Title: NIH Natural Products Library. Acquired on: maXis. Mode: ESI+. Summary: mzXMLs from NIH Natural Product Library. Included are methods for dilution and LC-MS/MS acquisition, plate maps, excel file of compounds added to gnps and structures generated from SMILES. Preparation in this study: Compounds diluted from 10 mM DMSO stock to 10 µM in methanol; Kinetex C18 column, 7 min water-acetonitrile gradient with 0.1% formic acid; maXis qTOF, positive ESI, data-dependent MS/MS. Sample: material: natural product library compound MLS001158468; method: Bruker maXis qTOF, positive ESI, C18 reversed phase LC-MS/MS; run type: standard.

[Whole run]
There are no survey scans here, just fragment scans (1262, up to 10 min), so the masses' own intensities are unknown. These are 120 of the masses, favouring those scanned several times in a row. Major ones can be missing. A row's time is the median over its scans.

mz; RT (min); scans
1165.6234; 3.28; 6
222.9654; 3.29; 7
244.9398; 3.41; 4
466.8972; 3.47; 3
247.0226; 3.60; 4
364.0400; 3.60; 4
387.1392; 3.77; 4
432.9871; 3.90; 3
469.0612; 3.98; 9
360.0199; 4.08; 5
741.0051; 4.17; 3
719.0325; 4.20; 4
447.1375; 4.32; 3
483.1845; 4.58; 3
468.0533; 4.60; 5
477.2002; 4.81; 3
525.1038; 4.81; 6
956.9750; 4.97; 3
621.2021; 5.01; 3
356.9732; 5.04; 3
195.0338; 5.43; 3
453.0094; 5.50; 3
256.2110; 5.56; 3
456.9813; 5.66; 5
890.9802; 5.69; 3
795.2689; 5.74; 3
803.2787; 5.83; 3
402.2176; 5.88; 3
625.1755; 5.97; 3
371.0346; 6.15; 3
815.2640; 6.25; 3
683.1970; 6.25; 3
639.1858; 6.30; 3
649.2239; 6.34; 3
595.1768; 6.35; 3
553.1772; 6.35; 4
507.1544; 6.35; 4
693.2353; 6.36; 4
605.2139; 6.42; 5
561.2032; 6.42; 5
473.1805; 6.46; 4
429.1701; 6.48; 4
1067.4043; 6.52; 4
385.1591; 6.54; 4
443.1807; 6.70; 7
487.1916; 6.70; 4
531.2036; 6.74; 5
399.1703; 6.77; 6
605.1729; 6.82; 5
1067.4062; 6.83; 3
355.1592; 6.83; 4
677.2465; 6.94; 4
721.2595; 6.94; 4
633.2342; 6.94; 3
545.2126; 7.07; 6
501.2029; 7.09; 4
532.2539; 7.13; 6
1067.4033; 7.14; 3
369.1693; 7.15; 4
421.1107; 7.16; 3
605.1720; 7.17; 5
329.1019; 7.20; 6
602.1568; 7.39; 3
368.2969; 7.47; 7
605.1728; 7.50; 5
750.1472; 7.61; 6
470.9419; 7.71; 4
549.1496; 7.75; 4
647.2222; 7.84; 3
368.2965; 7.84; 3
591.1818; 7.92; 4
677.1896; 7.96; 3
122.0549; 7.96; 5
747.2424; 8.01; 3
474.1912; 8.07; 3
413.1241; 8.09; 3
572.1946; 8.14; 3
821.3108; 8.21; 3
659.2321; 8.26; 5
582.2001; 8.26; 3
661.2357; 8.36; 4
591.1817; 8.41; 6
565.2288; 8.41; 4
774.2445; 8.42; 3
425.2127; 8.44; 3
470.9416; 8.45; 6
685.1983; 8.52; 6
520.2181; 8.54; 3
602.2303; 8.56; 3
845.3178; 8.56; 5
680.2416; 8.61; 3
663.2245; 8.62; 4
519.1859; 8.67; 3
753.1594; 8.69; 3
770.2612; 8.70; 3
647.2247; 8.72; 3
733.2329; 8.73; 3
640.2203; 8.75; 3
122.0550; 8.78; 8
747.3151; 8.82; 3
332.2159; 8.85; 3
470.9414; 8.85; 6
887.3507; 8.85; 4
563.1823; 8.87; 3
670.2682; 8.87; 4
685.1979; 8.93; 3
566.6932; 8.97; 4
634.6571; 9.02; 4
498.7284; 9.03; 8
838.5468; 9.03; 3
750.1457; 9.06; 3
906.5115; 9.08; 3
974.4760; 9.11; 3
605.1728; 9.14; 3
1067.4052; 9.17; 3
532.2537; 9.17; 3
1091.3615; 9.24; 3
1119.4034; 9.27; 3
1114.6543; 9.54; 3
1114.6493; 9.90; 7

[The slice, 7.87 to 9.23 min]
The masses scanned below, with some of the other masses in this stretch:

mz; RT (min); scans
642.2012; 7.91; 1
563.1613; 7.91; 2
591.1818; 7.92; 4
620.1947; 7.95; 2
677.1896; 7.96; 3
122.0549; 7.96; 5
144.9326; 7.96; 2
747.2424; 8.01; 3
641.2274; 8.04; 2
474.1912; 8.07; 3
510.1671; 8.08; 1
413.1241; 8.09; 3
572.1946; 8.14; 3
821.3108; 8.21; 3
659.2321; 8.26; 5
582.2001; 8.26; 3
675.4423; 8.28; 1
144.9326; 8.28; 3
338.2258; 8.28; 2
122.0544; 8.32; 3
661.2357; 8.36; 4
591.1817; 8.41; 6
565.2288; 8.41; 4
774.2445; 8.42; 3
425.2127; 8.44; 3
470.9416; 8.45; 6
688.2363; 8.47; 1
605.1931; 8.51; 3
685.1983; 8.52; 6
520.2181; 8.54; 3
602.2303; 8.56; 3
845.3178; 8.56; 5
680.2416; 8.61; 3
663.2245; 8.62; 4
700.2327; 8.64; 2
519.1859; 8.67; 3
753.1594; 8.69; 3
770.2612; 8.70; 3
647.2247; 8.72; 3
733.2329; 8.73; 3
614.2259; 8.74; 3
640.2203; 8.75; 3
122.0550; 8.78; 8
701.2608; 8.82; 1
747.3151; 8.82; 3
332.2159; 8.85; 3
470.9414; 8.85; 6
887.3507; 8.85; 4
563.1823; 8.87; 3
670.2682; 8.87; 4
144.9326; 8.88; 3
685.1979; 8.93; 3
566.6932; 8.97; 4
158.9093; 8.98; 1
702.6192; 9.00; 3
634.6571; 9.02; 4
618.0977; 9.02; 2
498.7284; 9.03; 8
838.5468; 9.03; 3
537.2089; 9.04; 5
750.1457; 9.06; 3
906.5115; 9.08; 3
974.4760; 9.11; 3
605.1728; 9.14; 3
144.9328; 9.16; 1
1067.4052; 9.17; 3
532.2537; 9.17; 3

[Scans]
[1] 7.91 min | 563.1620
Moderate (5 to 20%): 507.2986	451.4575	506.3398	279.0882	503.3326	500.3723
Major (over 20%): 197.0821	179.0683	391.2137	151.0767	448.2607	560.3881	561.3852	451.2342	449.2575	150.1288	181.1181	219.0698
Fragments with one fitting formula: 150.1288 C10H16N+. No confident formula. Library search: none.

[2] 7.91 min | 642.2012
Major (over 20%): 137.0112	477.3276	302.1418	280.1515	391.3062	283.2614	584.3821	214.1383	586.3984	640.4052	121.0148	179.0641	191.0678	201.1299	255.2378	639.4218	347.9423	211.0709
Tentative composition C28H36NO16+. A better scan would help confirm this.
Peak assignments: m/z 121.0148 C3H5O5+ | m/z 201.1299 C14H17O+

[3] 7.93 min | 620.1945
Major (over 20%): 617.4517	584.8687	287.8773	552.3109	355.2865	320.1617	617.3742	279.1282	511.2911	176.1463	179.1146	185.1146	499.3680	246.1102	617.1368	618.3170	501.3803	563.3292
Tentative composition C27H35NNaO14+. This ion alone may not settle the call.

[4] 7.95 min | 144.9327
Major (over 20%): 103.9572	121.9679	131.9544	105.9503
Likely inorganic or metal-containing ion.

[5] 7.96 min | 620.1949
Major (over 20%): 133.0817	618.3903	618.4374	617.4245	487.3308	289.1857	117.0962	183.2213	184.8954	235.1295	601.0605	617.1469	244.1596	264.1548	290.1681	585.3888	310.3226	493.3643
Tentative composition C27H35NNaO14+. This ion alone may not settle the call.

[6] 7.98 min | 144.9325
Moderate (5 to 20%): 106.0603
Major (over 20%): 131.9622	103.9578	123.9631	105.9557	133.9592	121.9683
Likely inorganic or metal-containing ion.

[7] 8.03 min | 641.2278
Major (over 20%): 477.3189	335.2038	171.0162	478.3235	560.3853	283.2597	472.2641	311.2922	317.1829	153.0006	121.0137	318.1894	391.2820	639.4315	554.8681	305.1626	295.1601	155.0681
No confident formula. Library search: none.

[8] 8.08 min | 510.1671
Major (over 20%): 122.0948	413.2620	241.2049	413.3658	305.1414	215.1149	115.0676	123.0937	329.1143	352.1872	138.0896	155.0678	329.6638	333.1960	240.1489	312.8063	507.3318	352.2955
Fragments with one fitting formula: 123.0937 C7H11N2+. No confident formula. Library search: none.

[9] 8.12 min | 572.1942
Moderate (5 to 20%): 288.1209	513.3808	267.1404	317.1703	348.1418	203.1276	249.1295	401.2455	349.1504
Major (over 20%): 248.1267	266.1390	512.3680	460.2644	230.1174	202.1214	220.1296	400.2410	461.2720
Tentative composition C25H34NO14+. A better scan would help confirm this.
Peak assignments: m/z 202.1214 C13H16NO+ | m/z 230.1174 C14H16NO2+ | m/z 266.1390 C14H20NO4+ | m/z 349.1504 C15H25O9+

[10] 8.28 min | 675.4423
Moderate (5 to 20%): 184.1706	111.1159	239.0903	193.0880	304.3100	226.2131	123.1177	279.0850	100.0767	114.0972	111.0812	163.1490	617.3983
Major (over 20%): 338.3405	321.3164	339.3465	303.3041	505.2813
Fragments with one fitting formula: 123.1177 C9H15+, 111.1159 C8H15+. No confident formula. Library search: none.

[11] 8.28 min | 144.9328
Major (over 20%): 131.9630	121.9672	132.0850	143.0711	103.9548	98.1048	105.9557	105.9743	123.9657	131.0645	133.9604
Likely inorganic or metal-containing ion. A better scan would help confirm this.

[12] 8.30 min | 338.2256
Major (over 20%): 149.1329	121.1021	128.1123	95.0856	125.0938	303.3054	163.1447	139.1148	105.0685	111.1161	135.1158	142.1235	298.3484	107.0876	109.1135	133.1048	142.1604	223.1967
Fragments with one fitting formula: 142.1604 C9H20N+, 121.1021 C9H13+, 111.1161 C8H15+, 107.0876 C8H11+. No confident formula. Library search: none.

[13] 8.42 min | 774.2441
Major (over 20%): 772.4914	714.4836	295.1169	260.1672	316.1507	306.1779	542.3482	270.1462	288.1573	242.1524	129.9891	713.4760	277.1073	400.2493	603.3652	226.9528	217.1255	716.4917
Tentative composition C33H44NO20+.
Peak assignments: m/z 217.1255 C14H17O2+ | m/z 260.1672 C16H22NO2+ | m/z 277.1073 C15H17O5+ | m/z 295.1169 C15H19O6+ | m/z 400.2493 C24H34NO4+

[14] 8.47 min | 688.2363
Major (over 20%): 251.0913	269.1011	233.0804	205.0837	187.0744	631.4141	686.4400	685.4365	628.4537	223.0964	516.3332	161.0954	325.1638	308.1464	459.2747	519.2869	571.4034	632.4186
Tentative composition C30H42NO17+.
Peak assignments: m/z 161.0954 C11H13O+ | m/z 187.0744 C12H11O2+ | m/z 223.0964 C12H15O4+ | m/z 233.0804 C13H13O4+ | m/z 251.0913 C13H15O5+ | m/z 269.1011 C13H17O6+ | m/z 308.1464 C23H18N+ | m/z 325.1638 C17H25O6+ | m/z 459.2747 C27H39O6+

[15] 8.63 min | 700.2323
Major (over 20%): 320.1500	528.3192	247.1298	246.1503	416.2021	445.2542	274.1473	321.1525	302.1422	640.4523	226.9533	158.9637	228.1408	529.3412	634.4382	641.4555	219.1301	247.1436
No confident formula. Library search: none.

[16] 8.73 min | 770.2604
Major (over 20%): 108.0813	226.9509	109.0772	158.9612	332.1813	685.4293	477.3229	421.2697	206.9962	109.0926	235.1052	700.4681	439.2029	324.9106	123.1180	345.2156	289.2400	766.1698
Fragments with one fitting formula: 123.1180 C9H15+, 109.0772 C6H9N2+. No confident formula. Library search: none.

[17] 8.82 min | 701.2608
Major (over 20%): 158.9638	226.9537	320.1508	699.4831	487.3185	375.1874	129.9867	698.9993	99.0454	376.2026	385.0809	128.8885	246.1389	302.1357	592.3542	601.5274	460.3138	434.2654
Formula only (level 4): C34H43BrF2N6O3, [M+H]+.
Peak assignments: m/z 99.0454 C5H7O2+ | m/z 158.9638 C3H6BrF2+ | m/z 592.3542 C34H44F2N5O2+

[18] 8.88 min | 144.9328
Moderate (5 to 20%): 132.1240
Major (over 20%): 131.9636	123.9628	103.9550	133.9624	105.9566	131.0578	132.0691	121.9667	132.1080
Likely inorganic or metal-containing ion.

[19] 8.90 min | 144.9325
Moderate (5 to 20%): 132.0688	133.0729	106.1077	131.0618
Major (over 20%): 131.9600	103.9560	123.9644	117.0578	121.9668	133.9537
Likely inorganic or metal-containing ion.

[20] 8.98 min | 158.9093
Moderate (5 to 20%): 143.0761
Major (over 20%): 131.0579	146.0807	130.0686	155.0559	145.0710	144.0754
No confident formula. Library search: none.

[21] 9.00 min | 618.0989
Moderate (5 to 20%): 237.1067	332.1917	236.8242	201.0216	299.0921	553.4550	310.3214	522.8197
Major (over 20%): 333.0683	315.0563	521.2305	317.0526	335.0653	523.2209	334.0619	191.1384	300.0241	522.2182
Tentative composition C29H27Cl3N3O6+. A better scan would help confirm this.
Peak assignments: m/z 191.1384 C8H19N2O3+
Structure candidates for C29H26Cl3N3O6 [M+H]+, most likely first: 13% CC(C)(O)c1onc(-c2c(Cl)cccc2Cl)c1COc1ccc(C2(O)CCN(c3ccc(C(=O)O)cn3)C2)c(Cl)c1 | 11% CC(C)(O)c1onc(-c2cccc(Cl)c2Cl)c1COc1ccc(C2(O)CCN(c3ccc(C(=O)O)cn3)C2)c(Cl)c1 | 76% other

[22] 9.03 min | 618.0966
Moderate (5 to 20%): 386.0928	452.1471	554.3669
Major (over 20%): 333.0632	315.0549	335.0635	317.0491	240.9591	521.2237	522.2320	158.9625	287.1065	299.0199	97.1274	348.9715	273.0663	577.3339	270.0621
Tentative composition C29H27Cl3N3O6+. A better scan would help confirm this.
Peak assignments: m/z 158.9625 C3H5Cl2O3+
Structure candidates for C29H26Cl3N3O6 [M+H]+, most likely first: 13% CC(C)(O)c1onc(-c2c(Cl)cccc2Cl)c1COc1ccc(C2(O)CCN(c3ccc(C(=O)O)cn3)C2)c(Cl)c1 | 11% CC(C)(O)c1onc(-c2cccc(Cl)c2Cl)c1COc1ccc(C2(O)CCN(c3ccc(C(=O)O)cn3)C2)c(Cl)c1 | 76% other

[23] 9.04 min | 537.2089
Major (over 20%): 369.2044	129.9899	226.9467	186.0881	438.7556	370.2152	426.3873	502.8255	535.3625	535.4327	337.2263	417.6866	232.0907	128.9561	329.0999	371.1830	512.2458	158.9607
Tentative composition C28H34NaO9+.

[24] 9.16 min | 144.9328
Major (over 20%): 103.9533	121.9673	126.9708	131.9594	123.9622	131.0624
Likely inorganic or metal-containing ion.

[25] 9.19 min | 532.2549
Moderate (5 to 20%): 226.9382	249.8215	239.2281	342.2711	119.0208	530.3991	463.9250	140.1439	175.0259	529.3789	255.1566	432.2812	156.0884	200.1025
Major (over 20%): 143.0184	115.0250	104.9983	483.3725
Fragments with one fitting formula: 140.1439 C9H18N+. No confident formula. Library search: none.

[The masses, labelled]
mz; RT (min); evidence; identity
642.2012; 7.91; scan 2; tentatively C28H36NO16+
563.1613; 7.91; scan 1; unassigned
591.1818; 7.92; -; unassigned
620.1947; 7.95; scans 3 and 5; tentatively C27H35NNaO14+
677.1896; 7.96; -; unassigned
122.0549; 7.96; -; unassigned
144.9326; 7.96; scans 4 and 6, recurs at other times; probably an inorganic or metal-containing ion (perhaps background, or a peak's tail)
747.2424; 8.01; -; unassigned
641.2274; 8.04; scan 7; unassigned
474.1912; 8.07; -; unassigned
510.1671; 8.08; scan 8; unassigned
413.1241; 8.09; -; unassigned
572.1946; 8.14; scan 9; tentatively C25H34NO14+
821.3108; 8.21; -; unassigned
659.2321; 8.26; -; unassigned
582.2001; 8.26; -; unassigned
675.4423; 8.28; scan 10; unassigned
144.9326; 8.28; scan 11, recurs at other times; probably an inorganic or metal-containing ion (perhaps background, or a peak's tail)
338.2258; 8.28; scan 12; unassigned
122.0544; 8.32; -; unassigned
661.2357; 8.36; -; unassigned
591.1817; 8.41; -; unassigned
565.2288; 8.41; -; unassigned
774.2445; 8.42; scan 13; tentatively C33H44NO20+
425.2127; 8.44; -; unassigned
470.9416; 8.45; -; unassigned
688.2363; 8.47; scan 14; tentatively C30H42NO17+
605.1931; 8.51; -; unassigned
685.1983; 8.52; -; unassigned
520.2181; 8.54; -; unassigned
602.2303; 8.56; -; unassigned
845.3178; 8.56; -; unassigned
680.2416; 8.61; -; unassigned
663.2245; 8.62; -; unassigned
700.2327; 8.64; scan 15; unassigned
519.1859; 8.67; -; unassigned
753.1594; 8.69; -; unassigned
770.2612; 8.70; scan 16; unassigned
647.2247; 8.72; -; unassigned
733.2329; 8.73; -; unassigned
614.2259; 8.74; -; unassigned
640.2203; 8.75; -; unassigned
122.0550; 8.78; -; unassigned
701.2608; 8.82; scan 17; probably C34H43BrF2N6O3 [M+H]+
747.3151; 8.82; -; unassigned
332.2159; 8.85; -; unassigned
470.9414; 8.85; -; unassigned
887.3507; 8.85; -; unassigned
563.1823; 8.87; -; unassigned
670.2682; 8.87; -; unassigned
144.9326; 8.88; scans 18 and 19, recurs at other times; probably an inorganic or metal-containing ion (perhaps background, or a peak's tail)
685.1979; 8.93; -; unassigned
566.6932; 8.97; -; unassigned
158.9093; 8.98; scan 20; unassigned
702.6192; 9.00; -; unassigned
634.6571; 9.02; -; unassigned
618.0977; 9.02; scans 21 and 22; tentatively C29H27Cl3N3O6+
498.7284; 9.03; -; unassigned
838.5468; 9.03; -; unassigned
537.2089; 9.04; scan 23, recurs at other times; tentatively C28H34NaO9+ (perhaps background, or a peak's tail)
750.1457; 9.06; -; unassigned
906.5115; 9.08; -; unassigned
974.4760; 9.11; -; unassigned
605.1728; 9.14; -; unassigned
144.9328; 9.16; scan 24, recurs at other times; probably an inorganic or metal-containing ion (perhaps background, or a peak's tail)
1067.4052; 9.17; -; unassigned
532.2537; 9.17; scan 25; unassigned